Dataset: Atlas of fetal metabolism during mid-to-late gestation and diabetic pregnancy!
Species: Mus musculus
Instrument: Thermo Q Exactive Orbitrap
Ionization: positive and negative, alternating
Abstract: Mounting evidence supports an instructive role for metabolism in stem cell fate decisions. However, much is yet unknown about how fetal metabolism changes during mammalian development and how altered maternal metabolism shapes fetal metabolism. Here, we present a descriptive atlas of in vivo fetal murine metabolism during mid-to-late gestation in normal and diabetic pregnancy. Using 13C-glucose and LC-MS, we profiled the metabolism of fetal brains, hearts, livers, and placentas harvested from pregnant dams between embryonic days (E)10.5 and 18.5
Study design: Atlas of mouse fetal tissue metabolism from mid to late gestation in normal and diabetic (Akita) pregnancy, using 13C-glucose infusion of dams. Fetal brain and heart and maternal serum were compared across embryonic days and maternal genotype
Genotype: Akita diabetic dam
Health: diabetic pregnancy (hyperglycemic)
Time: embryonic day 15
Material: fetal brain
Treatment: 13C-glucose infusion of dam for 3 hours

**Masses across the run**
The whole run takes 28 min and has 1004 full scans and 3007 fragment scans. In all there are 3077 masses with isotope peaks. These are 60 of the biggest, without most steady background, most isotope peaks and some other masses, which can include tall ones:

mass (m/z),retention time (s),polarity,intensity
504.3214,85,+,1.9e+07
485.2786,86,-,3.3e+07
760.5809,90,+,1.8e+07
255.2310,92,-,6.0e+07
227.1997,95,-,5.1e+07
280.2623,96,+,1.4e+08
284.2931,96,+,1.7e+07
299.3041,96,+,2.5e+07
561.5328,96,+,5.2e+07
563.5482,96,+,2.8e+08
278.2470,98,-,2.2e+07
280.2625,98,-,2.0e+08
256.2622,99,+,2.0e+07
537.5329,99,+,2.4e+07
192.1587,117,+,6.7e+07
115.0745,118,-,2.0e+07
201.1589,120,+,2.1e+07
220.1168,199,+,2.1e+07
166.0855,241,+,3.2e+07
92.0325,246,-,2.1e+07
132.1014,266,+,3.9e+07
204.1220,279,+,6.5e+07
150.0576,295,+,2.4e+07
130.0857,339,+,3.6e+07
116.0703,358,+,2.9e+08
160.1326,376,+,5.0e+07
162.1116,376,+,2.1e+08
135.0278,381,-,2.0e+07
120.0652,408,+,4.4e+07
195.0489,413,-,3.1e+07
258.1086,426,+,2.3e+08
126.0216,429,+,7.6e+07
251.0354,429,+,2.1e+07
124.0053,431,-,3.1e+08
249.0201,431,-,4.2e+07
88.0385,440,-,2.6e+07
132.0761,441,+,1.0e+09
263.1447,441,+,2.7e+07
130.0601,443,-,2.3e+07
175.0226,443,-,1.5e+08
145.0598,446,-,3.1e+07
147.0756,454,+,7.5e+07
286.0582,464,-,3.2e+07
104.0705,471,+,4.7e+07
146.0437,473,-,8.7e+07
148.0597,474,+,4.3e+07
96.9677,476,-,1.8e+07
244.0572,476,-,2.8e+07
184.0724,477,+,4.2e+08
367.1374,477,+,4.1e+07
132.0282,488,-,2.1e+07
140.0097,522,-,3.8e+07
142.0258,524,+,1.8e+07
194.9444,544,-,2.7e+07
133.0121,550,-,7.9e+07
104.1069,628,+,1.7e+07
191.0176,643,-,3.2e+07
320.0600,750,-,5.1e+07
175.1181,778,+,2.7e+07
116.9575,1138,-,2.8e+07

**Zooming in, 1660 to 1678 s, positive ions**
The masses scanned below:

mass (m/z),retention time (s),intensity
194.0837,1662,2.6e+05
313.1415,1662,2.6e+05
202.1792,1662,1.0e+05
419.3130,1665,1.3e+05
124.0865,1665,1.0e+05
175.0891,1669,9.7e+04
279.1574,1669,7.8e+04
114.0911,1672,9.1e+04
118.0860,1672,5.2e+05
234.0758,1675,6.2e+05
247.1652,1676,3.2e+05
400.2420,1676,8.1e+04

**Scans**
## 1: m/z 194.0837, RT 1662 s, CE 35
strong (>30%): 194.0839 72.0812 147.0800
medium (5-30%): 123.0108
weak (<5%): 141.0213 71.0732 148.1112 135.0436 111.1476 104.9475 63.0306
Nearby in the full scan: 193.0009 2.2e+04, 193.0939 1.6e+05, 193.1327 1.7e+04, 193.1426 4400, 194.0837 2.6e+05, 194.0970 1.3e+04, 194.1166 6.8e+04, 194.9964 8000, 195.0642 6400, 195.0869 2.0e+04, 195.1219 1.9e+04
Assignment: Ion formula probably C7H16NO3S+.
Assigned peaks: 72.0812 = C4H10N+; 123.0108 = C3H7O3S+; 194.0839 = C7H16NO3S+ precursor

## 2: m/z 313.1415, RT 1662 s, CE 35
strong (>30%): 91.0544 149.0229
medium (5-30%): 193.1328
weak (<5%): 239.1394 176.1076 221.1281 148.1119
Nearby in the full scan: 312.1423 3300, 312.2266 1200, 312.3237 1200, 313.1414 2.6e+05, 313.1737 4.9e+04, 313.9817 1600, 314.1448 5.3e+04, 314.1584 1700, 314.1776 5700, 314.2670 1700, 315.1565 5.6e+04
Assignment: Likely Benzyl butyl phthalate, CCCCOC(=O)c1ccccc1C(=O)OCc1ccccc1 or a close isomer (C19H20O4, [M+H]+).
Assigned peaks: 91.0544 = C7H7+; 149.0229 = C8H5O3+

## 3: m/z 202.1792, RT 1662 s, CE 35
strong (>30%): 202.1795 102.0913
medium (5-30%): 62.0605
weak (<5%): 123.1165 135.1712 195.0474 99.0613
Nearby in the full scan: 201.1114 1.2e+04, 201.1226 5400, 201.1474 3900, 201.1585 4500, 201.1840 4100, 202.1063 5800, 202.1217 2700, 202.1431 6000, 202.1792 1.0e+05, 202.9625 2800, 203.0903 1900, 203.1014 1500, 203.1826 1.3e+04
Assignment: Likely 4-Hydroxy-1-(2-hydroxyethyl)-2,2,6,6-tetramethylpiperidine, CC1(C)CC(O)CC(C)(C)N1CCO (C11H23NO2, [M+H]+).
Structure candidates for C11H23NO2 [M+H]+, most likely first: 4-Hydroxy-1-(2-hydroxyethyl)-2,2,6,6-tetramethylpiperidine, CC1(C)CC(O)CC(C)(C)N1CCO 77%; 1-(2-hydroxyethyl)-2,2,5,6-tetramethylpiperidin-4-ol, CC1C(O)CC(C)(C)N(CCO)C1C 4%; 1-(2-hydroxyethyl)-2,2,5,5-tetramethylpiperidin-4-ol, CC1(C)CN(CCO)C(C)(C)CC1O 4%; not listed 15%
Assigned peaks: 62.0605 = C2H8NO+; 102.0913 = C5H12NO+; 123.1165 = C9H15+; 202.1795 = C11H24NO2+ precursor

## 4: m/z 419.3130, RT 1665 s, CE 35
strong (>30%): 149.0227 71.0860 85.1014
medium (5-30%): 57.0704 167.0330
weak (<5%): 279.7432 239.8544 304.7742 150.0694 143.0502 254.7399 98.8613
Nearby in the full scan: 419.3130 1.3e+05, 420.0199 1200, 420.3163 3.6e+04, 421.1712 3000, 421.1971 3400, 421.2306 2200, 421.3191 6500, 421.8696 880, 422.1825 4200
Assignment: Ion C26H43O4+, likely [M+H]+ of C26H42O4; structure open.
Assigned peaks: 57.0704 = C4H9+; 71.0860 = C5H11+; 85.1014 = C6H13+; 149.0227 = C8H5O3+; 167.0330 = C8H7O4+

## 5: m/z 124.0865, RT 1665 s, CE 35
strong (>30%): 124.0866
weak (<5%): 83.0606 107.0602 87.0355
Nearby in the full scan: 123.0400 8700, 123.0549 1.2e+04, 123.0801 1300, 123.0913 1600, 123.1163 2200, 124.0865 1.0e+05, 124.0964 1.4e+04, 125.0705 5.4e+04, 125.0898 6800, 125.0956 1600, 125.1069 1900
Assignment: The ion is C6H10N3+.
Assigned peaks: 83.0606 = C4H7N2+; 107.0602 = C6H7N2+; 124.0866 = C6H10N3+ precursor

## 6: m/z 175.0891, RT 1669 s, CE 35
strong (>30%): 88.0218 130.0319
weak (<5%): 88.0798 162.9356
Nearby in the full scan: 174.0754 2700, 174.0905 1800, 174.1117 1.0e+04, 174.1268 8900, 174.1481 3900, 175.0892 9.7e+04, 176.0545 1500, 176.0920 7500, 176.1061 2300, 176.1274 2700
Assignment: Ion C7H15N2OS+, likely [M+H]+ of C7H14N2OS; structure open.
Assigned peaks: 88.0218 = C3H6NS+; 130.0319 = C5H8NOS+

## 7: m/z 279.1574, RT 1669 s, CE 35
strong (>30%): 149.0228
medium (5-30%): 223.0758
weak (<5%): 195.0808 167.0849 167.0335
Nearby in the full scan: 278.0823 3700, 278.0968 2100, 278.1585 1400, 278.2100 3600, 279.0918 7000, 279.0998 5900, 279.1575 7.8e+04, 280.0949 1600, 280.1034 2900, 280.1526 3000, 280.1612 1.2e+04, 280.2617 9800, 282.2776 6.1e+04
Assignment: Ion C16H23O4+, likely [M+H]+ of C16H22O4; structure open.
Structure candidates for C16H22O4 [M+H]+, most likely first: Diisobutyl phthalate, CC(C)COC(=O)c1ccccc1C(=O)OCC(C)C 7%; 2-O-pentan-2-yl 1-O-propyl benzene-1,2-dicarboxylate, CCCOC(=O)c1ccccc1C(=O)OC(C)CCC 5%; MEHP, CCCCC(CC)COC(=O)c1ccccc1C(=O)O 5%; not listed 83%
Assigned peaks: 149.0228 = C8H5O3+

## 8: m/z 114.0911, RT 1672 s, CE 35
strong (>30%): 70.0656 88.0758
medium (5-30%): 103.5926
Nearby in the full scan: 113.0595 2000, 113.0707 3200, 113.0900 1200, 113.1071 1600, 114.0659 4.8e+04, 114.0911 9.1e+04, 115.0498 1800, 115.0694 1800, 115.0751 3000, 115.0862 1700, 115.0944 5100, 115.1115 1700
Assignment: Ion C6H12NO+, likely [M+H]+ of C6H11NO; structure open.
Structure candidates for C6H13NO2 [M+H-H2O]+, most likely first: 4-(2-Hydroxyethyl)morpholine, OCCN1CCOCC1 16%; not listed 84%
Assigned peaks: 70.0656 = C4H8N+; 88.0758 = C4H10NO+

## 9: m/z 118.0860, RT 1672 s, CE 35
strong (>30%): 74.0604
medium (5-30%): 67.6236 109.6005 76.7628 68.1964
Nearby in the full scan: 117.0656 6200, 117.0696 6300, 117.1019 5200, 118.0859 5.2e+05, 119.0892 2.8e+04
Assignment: The ion is C5H12NO2+. A better scan would help confirm this.
Assigned peaks: 74.0604 = C3H8NO+

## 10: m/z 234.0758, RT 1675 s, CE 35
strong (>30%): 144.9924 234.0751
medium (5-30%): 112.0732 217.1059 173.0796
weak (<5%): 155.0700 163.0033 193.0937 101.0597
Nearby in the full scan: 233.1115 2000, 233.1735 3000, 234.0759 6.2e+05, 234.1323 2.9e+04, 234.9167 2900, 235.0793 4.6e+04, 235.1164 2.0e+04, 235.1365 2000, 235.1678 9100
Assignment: [M+Na]+ of C7H17NO4S; best candidate, uncertain: C[N+](C)(CCO)CCCS(=O)(=O)[O-].
Structure candidates for C7H17NO4S [M+Na]+, most likely first: C[N+](C)(CCO)CCCS(=O)(=O)[O-] 59%; not listed 41%
Assigned peaks: 112.0732 = C4H11NNaO+; 144.9924 = C3H6NaO3S+; 234.0751 = C7H17NNaO4S+ precursor

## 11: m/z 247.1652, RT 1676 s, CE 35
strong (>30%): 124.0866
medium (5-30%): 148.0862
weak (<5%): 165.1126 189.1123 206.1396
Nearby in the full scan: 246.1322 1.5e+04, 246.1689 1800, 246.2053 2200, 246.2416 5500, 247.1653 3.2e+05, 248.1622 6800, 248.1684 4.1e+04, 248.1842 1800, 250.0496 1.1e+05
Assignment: Ion formula probably C12H19N6+.
Assigned peaks: 124.0866 = C6H10N3+; 148.0862 = C8H10N3+

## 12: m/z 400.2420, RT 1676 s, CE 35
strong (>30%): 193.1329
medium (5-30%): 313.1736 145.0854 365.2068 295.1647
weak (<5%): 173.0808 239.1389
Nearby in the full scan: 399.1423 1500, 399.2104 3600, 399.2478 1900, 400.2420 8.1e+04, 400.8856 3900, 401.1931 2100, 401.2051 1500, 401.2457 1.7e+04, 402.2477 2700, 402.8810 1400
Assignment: Ranked ion formulas (unconfirmed): C19H34N3O6+, score 0.82. If right, neutral C19H33N3O6, [M+H]+. Under C19H34N3O6+: fragments: 365.2068 C19H29N2O5+, 295.1647 C15H23N2O4+, 193.1329 C11H17N2O+, 173.0808 C8H13O4+, 145.0854 C7H13O3+.

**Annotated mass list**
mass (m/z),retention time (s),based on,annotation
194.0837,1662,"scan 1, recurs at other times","tentatively C7H16NO3S+ (perhaps background, or a peak's tail)"
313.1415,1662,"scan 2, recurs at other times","likely Benzyl butyl phthalate or an isomer, C19H20O4 [M+H]+, usually a lab contaminant (perhaps background, or a peak's tail)"
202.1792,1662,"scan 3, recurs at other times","likely 4-Hydroxy-1-(2-hydroxyethyl)-2,2,6,6-tetramethylpiperidine, C11H23NO2 [M+H]+, usually a lab contaminant (perhaps background, or a peak's tail)"
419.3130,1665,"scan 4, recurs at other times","probably C26H42O4 [M+H]+ (perhaps background, or a peak's tail)"
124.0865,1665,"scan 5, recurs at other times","C6H10N3+ (perhaps background, or a peak's tail)"
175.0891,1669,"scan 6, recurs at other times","probably C7H14N2OS [M+H]+ (perhaps background, or a peak's tail)"
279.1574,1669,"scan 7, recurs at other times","probably C16H22O4 [M+H]+ (perhaps background, or a peak's tail)"
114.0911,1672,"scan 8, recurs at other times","probably C6H11NO [M+H]+ (perhaps background, or a peak's tail)"
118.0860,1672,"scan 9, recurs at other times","probably C5H12NO2+ (perhaps background, or a peak's tail)"
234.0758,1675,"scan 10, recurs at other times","tentatively C[N+](C)(CCO)CCCS(=O)(=O)[O-], C7H17NO4S [M+Na]+, usually a lab contaminant (perhaps background, or a peak's tail)"
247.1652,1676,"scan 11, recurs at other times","tentatively C12H19N6+ (perhaps background, or a peak's tail)"
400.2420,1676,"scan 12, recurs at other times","not assigned (perhaps background, or a peak's tail)"